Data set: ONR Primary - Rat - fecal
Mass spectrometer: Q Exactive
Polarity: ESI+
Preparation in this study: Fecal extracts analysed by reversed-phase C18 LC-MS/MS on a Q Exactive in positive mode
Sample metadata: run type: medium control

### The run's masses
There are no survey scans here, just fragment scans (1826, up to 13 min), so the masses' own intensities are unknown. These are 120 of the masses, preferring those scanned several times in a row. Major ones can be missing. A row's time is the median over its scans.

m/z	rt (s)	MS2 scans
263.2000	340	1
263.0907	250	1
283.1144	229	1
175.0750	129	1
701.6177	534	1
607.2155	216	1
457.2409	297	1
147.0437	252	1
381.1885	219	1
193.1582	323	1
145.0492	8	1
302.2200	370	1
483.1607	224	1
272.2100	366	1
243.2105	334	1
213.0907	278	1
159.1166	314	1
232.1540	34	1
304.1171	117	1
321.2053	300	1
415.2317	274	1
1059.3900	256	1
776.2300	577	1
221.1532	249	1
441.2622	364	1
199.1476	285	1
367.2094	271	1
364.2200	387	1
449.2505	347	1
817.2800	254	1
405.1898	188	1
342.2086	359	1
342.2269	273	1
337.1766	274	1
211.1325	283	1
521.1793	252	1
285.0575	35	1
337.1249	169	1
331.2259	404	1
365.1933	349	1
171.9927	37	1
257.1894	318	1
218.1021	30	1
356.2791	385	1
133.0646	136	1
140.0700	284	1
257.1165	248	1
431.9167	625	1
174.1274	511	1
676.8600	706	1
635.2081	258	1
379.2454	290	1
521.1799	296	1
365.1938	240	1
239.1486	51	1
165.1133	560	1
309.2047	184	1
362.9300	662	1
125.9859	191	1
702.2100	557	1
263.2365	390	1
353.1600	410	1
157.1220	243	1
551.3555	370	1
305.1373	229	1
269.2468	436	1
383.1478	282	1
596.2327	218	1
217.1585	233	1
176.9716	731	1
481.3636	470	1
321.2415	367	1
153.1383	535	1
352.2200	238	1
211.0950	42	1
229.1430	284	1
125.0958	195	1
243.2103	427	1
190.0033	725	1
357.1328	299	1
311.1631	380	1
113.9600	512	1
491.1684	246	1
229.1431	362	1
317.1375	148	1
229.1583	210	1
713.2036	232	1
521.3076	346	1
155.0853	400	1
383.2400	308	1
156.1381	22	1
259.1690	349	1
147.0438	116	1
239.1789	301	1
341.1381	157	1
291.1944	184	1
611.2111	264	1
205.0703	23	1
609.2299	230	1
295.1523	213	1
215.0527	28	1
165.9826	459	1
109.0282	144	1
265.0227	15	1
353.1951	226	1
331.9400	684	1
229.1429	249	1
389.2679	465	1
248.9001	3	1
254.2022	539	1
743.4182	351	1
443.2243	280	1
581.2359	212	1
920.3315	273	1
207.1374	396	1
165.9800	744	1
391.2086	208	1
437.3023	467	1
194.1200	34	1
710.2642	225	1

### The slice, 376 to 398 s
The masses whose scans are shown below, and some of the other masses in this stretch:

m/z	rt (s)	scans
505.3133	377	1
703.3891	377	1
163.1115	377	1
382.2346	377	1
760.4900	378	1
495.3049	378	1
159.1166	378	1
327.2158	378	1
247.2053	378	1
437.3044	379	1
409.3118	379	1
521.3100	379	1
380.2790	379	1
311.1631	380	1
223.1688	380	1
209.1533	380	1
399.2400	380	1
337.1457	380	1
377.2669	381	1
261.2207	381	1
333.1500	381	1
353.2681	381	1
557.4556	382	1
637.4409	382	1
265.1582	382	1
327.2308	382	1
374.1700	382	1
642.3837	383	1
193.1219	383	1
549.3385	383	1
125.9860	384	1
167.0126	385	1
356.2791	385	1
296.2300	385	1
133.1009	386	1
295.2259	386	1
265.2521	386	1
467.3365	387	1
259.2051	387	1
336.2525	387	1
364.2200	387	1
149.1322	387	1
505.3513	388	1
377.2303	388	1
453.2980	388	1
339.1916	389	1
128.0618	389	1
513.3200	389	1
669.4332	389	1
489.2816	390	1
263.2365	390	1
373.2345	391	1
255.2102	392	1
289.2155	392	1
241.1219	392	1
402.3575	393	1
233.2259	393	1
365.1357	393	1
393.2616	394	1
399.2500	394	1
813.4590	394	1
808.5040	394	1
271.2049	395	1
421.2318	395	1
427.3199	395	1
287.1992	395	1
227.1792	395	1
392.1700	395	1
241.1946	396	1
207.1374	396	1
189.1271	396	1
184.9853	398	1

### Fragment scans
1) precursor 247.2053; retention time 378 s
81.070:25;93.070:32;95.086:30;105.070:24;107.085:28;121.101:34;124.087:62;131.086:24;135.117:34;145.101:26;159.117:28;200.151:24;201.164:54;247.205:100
The ion is C17H27O+.
Annotated peaks:
247.205 C17H27O+ precursor
201.164 C15H21+
159.117 C12H15+
145.101 C11H13+
135.117 C10H15+
131.086 C10H11+
121.101 C9H13+
107.085 C8H11+
105.070 C8H9+
95.086 C7H11+
93.070 C7H9+
81.070 C6H9+

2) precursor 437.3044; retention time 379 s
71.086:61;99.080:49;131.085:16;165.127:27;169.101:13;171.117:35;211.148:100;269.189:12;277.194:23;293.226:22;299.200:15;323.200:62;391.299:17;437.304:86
Tentative composition C29H41O3+.
Annotated peaks:
437.304 C29H41O3+ precursor
391.299 C28H39O+
323.200 C22H27O2+
299.200 C20H27O2+
293.226 C22H29+
277.194 C21H25+
269.189 C19H25O+
211.148 C16H19+
171.117 C13H15+
169.101 C13H13+
165.127 C11H17O+
131.085 C10H11+
99.080 C6H11O+
71.086 C5H11+

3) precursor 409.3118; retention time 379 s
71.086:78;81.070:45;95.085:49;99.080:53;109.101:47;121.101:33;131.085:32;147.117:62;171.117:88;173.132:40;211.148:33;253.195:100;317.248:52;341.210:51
Small ions: 173.132 C13H17+, 171.117 C13H15+, 147.117 C11H15+, 131.085 C10H11+, 121.101 C9H13+, 109.101 C8H13+, 99.080 C6H11O+, 95.085 C7H11+, 81.070 C6H9+, 71.086 C5H11+. Formula: undetermined. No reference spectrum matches.

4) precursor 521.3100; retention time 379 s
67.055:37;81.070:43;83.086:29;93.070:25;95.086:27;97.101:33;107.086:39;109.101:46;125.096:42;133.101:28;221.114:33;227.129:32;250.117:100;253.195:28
Small ions: 133.101 C10H13+, 125.096 C8H13O+, 109.101 C8H13+, 107.086 C8H11+, 97.101 C7H13+, 95.086 C7H11+, 93.070 C7H9+, 83.086 C6H11+, 81.070 C6H9+, 67.055 C5H7+. Candidate ion formulas, none certain: C26H47N2NaO5P+, score 0.08. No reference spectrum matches.

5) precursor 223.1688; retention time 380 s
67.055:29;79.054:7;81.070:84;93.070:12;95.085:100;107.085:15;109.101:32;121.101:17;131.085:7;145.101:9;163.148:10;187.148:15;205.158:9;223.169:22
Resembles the [M+H-H2O]+ spectrum of FA 20:2;O (m/z 307.2632); the precursor differs by -C6H12. Ion formula C14H23O2+. The formula is firmer than the structure.
Annotated peaks:
223.169 C14H23O2+ precursor
205.158 C14H21O+
187.148 C14H19+
163.148 C12H19+
145.101 C11H13+
121.101 C9H13+
109.101 C8H13+
107.085 C8H11+
95.085 C7H11+
93.070 C7H9+
81.070 C6H9+
79.054 C6H7+
67.055 C5H7+

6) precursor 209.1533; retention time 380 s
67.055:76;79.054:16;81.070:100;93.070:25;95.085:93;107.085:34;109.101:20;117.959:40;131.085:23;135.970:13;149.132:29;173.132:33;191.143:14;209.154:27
The ion is C13H21O2+.
Annotated peaks:
209.154 C13H21O2+ precursor
191.143 C13H19O+
173.132 C13H17+
149.132 C11H17+
131.085 C10H11+
109.101 C8H13+
107.085 C8H11+
95.085 C7H11+
93.070 C7H9+
81.070 C6H9+
79.054 C6H7+
67.055 C5H7+

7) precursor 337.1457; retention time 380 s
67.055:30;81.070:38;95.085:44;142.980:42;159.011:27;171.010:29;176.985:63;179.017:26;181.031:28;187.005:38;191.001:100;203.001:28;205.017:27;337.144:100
Small ions: 95.085 C7H11+, 81.070 C6H9+, 67.055 C5H7+. Formula: undetermined. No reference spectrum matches.

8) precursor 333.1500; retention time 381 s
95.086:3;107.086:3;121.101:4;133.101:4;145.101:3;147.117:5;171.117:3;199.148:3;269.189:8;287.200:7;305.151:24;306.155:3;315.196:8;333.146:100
Small ions: 171.117 C13H15+, 147.117 C11H15+, 145.101 C11H13+, 133.101 C10H13+, 121.101 C9H13+, 107.086 C8H11+, 95.086 C7H11+. Formula: undetermined. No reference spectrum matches.

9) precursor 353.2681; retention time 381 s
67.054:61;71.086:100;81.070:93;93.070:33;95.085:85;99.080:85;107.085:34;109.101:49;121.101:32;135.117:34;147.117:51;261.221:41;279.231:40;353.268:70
The ion is C21H37O4+.
Annotated peaks:
353.268 C21H37O4+ precursor
279.231 C18H31O2+
261.221 C18H29O+
147.117 C11H15+
135.117 C10H15+
121.101 C9H13+
109.101 C8H13+
107.085 C8H11+
99.080 C6H11O+
95.085 C7H11+
93.070 C7H9+
81.070 C6H9+
71.086 C5H11+
67.054 C5H7+

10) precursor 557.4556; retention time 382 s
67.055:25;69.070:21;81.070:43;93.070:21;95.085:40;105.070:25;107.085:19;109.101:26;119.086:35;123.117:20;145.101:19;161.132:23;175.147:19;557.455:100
The ion is C36H61O4+. Likely class: Fatty Acyls.
Annotated peaks:
557.455 C36H61O4+ precursor
175.147 C13H19+
161.132 C12H17+
145.101 C11H13+
123.117 C9H15+
119.086 C9H11+
109.101 C8H13+
107.085 C8H11+
105.070 C8H9+
95.085 C7H11+
93.070 C7H9+
81.070 C6H9+
69.070 C5H9+
67.055 C5H7+

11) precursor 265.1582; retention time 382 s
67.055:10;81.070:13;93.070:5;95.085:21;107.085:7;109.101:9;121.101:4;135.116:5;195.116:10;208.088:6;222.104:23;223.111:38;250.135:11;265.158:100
The ion is C19H21O+.
Annotated peaks:
265.158 C19H21O+ precursor
250.135 C18H18O+•
223.111 C16H15O+
222.104 C16H14O+•
208.088 C15H12O+•
195.116 C15H15+
135.116 C10H15+
121.101 C9H13+
109.101 C8H13+
107.085 C8H11+
95.085 C7H11+
93.070 C7H9+
81.070 C6H9+
67.055 C5H7+

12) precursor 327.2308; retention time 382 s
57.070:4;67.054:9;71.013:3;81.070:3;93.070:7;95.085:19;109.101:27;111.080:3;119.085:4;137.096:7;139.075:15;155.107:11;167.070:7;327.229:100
Candidate ion formulas, none certain: C22H31O2+, score 0.77. Under C22H31O2+: peaks explained: 155.107 C9H15O2+, 139.075 C8H11O2+, 137.096 C9H13O+, 119.085 C9H11+, 111.080 C7H11O+, 109.101 C8H13+, 95.085 C7H11+, 93.070 C7H9+, 81.070 C6H9+, 71.013 C3H3O2+, 67.054 C5H7+, 57.070 C4H9+. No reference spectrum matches.

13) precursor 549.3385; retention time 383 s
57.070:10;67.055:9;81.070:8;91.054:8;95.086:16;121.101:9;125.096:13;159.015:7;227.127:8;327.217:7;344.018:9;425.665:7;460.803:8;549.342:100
Tentative composition C26H54KO9+. Another ion of the same compound would help confirm this.
Annotated peaks:
549.342 C26H54KO9+ precursor
227.127 C12H19O4+
125.096 C8H13O+
121.101 C9H13+
95.086 C7H11+
91.054 C7H7+
81.070 C6H9+
67.055 C5H7+
57.070 C4H9+

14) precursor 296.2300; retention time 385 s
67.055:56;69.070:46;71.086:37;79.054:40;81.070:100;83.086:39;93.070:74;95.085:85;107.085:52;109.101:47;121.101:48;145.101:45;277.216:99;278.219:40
The ion is C18H31O3+. The selected precursor is its M+1 isotope peak.

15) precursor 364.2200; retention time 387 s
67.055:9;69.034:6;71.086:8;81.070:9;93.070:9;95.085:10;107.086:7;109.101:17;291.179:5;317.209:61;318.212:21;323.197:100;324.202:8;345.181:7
Small ions: 109.101 C8H13+, 107.086 C8H11+, 95.085 C7H11+, 93.070 C7H9+, 81.070 C6H9+, 71.086 C5H11+, 69.034 C4H5O+, 67.055 C5H7+. Formula: undetermined. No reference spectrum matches.

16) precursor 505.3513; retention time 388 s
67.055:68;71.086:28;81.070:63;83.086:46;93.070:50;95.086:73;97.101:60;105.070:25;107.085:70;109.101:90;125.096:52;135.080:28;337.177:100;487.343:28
The ion is C30H49O6+. This scan alone may not settle the call.
Annotated peaks:
487.343 C30H47O5+
135.080 C9H11O+
125.096 C8H13O+
109.101 C8H13+
107.085 C8H11+
105.070 C8H9+
97.101 C7H13+
95.086 C7H11+
93.070 C7H9+
83.086 C6H11+
81.070 C6H9+
71.086 C5H11+
67.055 C5H7+

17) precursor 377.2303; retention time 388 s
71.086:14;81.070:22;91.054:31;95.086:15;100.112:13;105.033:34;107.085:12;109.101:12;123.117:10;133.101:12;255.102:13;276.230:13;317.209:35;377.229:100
Losses from the precursor: C2H4O2 to 317.209. Small ions: 133.101 C10H13+, 123.117 C9H15+, 109.101 C8H13+, 107.085 C8H11+, 100.112 C6H14N+, 95.086 C7H11+, 91.054 C7H7+, 81.070 C6H9+, 71.086 C5H11+. Often a marker: 91.054 (benzyl or tropylium); isomers are possible. Formula: undetermined. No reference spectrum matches.

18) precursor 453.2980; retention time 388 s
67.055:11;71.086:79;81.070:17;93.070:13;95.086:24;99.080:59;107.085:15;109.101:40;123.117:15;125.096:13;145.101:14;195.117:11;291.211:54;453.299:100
Candidate ion formulas, none certain: C29H41O4+, score 0.54. The first would be C29H40O4 as [M+H]+. Under C29H41O4+: peaks explained: 291.211 C22H27+, 195.117 C15H15+, 145.101 C11H13+, 125.096 C8H13O+, 123.117 C9H15+, 109.101 C8H13+, 107.085 C8H11+, 99.080 C6H11O+, 95.086 C7H11+, 93.070 C7H9+, 81.070 C6H9+, 71.086 C5H11+, 67.055 C5H7+. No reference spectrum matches.

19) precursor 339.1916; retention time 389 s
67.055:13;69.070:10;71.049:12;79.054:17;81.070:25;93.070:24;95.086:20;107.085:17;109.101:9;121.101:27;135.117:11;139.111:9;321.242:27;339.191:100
C20H28NaO3+; most likely C20H28O3 as [M+Na]+. No structure assigned.
Annotated peaks:
339.191 C20H28NaO3+ precursor
139.111 C9H15O+
135.117 C10H15+
121.101 C9H13+
109.101 C8H13+
107.085 C8H11+
95.086 C7H11+
93.070 C7H9+
81.070 C6H9+
79.054 C6H7+
71.049 C4H7O+
69.070 C5H9+
67.055 C5H7+

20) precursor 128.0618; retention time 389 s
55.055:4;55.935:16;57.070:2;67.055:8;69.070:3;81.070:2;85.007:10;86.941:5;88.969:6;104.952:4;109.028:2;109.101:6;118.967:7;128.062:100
Small ions: 67.055 C5H7+. Formula: undetermined. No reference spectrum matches.

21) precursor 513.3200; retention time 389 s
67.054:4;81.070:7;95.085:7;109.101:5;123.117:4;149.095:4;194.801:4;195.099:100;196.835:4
Small ions: 109.101 C8H13+, 95.085 C7H11+, 81.070 C6H9+. Formula: undetermined. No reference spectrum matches.

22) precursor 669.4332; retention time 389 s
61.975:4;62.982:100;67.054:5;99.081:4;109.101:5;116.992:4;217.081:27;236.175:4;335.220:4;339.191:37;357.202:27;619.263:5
Small ions: 109.101 C8H13+, 67.054 C5H7+. Formula: undetermined. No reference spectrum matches.

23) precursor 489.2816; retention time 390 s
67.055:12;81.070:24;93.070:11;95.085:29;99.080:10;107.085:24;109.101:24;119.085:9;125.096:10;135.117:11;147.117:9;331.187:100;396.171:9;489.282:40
Tentative composition C26H42NaO7+.
Annotated peaks:
489.282 C26H42NaO7+ precursor
331.187 C18H28NaO4+
147.117 C11H15+
135.117 C10H15+
125.096 C8H13O+
119.085 C9H11+
109.101 C8H13+
107.085 C8H11+
99.080 C6H11O+
95.085 C7H11+
93.070 C7H9+
81.070 C6H9+
67.055 C5H7+

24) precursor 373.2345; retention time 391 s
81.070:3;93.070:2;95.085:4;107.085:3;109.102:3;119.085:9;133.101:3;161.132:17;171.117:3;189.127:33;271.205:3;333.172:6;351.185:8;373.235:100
Small ions: 171.117 C13H15+, 161.132 C12H17+, 133.101 C10H13+, 119.085 C9H11+, 109.102 C8H13+, 107.085 C8H11+, 95.085 C7H11+, 93.070 C7H9+, 81.070 C6H9+. Candidate ion formulas, none certain: C21H34NaO4+, score 0.08. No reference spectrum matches.

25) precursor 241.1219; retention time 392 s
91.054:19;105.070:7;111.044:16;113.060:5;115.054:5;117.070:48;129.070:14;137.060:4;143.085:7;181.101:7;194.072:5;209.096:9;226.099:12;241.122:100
The ion is C16H17O2+.
Annotated peaks:
241.122 C16H17O2+ precursor
226.099 C15H14O2+•
209.096 C15H13O+
181.101 C14H13+
143.085 C11H11+
137.060 C8H9O2+
129.070 C10H9+
117.070 C9H9+
115.054 C9H7+
113.060 C6H9O2+
111.044 C6H7O2+
105.070 C8H9+
91.054 C7H7+

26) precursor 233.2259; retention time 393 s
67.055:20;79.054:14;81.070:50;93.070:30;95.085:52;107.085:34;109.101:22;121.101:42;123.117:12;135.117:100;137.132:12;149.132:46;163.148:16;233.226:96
The ion is C17H29+.
Annotated peaks:
233.226 C17H29+ precursor
163.148 C12H19+
149.132 C11H17+
137.132 C10H17+
135.117 C10H15+
123.117 C9H15+
121.101 C9H13+
109.101 C8H13+
107.085 C8H11+
95.085 C7H11+
93.070 C7H9+
81.070 C6H9+
79.054 C6H7+
67.055 C5H7+

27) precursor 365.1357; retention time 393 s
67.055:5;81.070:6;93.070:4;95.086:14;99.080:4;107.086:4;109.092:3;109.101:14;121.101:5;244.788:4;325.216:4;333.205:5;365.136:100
Small ions: 121.101 C9H13+, 109.101 C8H13+, 107.086 C8H11+, 99.080 C6H11O+, 95.086 C7H11+, 93.070 C7H9+, 81.070 C6H9+, 67.055 C5H7+. Candidate ion formulas, none certain: C15H26O8P+, score 0.19. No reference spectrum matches.

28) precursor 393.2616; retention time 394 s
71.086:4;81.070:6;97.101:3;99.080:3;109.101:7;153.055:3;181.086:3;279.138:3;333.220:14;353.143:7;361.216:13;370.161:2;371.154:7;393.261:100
Small ions: 153.055 C8H9O3+, 109.101 C8H13+, 99.080 C6H11O+, 97.101 C7H13+, 81.070 C6H9+, 71.086 C5H11+. Formula: undetermined. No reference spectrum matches.

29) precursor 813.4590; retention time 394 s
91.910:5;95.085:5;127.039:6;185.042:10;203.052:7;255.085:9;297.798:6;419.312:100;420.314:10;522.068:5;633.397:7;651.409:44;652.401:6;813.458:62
C40H70NaO15+; most likely C40H70O15 as [M+Na]+. No structure assigned. Another ion of the same compound would help confirm this.
Annotated peaks:
813.458 C40H70NaO15+ precursor
633.397 C34H58NaO9+
419.312 C24H44NaO4+
255.085 C10H16NaO6+
203.052 C6H12NaO6+
185.042 C6H10NaO5+
127.039 C6H7O3+
95.085 C7H11+

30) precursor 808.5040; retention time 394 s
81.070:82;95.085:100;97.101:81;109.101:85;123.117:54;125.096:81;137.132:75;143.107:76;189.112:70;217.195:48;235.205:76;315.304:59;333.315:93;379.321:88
Elutes with scan 29, and the two masses fit one molecule, C40H70O15, as [M+Na]+ there and [M+NH4]+ here. So this ion is probably C40H74NO15+.
Annotated peaks:
379.321 C24H43O3+
333.315 C23H41O+
315.304 C23H39+
235.205 C16H27O+
217.195 C16H25+
189.112 C9H17O4+
143.107 C8H15O2+
137.132 C10H17+
125.096 C8H13O+
123.117 C9H15+
109.101 C8H13+
97.101 C7H13+
95.085 C7H11+
81.070 C6H9+

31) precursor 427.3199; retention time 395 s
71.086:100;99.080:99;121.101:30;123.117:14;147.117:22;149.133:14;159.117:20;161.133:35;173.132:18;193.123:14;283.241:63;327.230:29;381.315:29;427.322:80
The ion is C28H43O3+.
Annotated peaks:
427.322 C28H43O3+ precursor
381.315 C27H41O+
283.241 C21H31+
193.123 C12H17O2+
173.132 C13H17+
161.133 C12H17+
159.117 C12H15+
149.133 C11H17+
147.117 C11H15+
123.117 C9H15+
121.101 C9H13+
99.080 C6H11O+
71.086 C5H11+

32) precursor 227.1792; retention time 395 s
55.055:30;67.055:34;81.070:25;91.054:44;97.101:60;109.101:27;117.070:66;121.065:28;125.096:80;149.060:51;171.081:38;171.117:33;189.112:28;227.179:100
Tentative composition C17H23+.
Annotated peaks:
227.179 C17H23+ precursor
171.117 C13H15+
117.070 C9H9+
109.101 C8H13+
97.101 C7H13+
91.054 C7H7+
81.070 C6H9+
67.055 C5H7+
55.055 C4H7+

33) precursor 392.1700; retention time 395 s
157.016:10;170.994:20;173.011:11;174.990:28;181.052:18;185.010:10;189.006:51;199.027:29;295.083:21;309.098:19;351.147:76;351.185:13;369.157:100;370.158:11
Formula: undetermined. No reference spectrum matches.

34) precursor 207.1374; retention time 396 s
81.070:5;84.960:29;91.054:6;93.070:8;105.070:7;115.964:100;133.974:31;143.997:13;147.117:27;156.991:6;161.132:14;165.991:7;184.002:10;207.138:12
Tentative composition C13H19O2+. Much of the strong signal is not assigned to this ion.

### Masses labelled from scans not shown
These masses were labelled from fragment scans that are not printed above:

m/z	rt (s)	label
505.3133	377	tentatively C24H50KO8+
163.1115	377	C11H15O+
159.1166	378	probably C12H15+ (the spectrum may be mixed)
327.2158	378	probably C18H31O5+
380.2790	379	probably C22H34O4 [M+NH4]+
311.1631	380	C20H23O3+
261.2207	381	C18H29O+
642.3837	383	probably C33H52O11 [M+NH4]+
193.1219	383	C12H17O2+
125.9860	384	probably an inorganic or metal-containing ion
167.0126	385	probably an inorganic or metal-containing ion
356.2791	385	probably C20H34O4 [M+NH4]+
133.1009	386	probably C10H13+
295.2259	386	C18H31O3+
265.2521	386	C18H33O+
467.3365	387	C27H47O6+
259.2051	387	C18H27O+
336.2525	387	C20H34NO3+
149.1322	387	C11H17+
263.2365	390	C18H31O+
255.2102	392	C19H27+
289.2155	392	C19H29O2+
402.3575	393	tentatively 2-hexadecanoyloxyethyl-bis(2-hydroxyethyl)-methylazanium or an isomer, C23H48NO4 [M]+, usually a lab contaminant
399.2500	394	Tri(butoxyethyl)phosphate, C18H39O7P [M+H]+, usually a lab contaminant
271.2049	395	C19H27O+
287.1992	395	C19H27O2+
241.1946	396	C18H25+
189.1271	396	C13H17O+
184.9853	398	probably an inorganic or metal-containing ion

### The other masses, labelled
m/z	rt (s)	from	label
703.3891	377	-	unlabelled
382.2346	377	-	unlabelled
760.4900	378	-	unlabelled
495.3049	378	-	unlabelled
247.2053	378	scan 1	C17H27O+
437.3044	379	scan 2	tentatively C29H41O3+
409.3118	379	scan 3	unlabelled
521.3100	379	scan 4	unlabelled
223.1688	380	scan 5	C14H23O2+
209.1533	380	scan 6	C13H21O2+
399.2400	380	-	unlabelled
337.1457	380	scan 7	unlabelled
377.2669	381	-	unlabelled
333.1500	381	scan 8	unlabelled
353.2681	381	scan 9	C21H37O4+
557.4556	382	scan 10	C36H61O4+
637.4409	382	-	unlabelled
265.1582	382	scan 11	C19H21O+
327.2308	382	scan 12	unlabelled
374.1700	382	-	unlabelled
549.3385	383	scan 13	tentatively C26H54KO9+
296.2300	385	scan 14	perhaps an isotope peak of C18H31O3+
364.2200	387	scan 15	unlabelled
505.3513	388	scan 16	probably C30H49O6+
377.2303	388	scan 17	unlabelled
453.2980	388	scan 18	unlabelled
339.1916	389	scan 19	probably C20H28O3 [M+Na]+
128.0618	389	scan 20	unlabelled
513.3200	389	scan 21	unlabelled
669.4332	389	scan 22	unlabelled
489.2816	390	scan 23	tentatively C26H42NaO7+
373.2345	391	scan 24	unlabelled
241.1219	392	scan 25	C16H17O2+
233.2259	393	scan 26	C17H29+
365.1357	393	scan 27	unlabelled
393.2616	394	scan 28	unlabelled
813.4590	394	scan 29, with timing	probably [M+Na]+ of the molecule that gives 808.5040 (C40H70O15)
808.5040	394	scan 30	probably C40H70O15 [M+NH4]+
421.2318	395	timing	probably [M+Na]+ of the molecule that gives 399.2500 (Tri(butoxyethyl)phosphate), usually a lab contaminant
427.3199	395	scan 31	C28H43O3+
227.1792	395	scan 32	tentatively C17H23+
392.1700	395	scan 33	unlabelled
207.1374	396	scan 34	tentatively C13H19O2+ (the spectrum may be mixed)

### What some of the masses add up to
- At 394 s, 2 masses probably come from one molecule, Tri(butoxyethyl)phosphate (C18H39O7P), usually a lab contaminant: 399.2500 [M+H]+ and 421.2318 [M+Na]+.
- At 394 s, 2 masses probably come from one molecule, C40H70O15: 808.5040 [M+NH4]+ and 813.4590 [M+Na]+.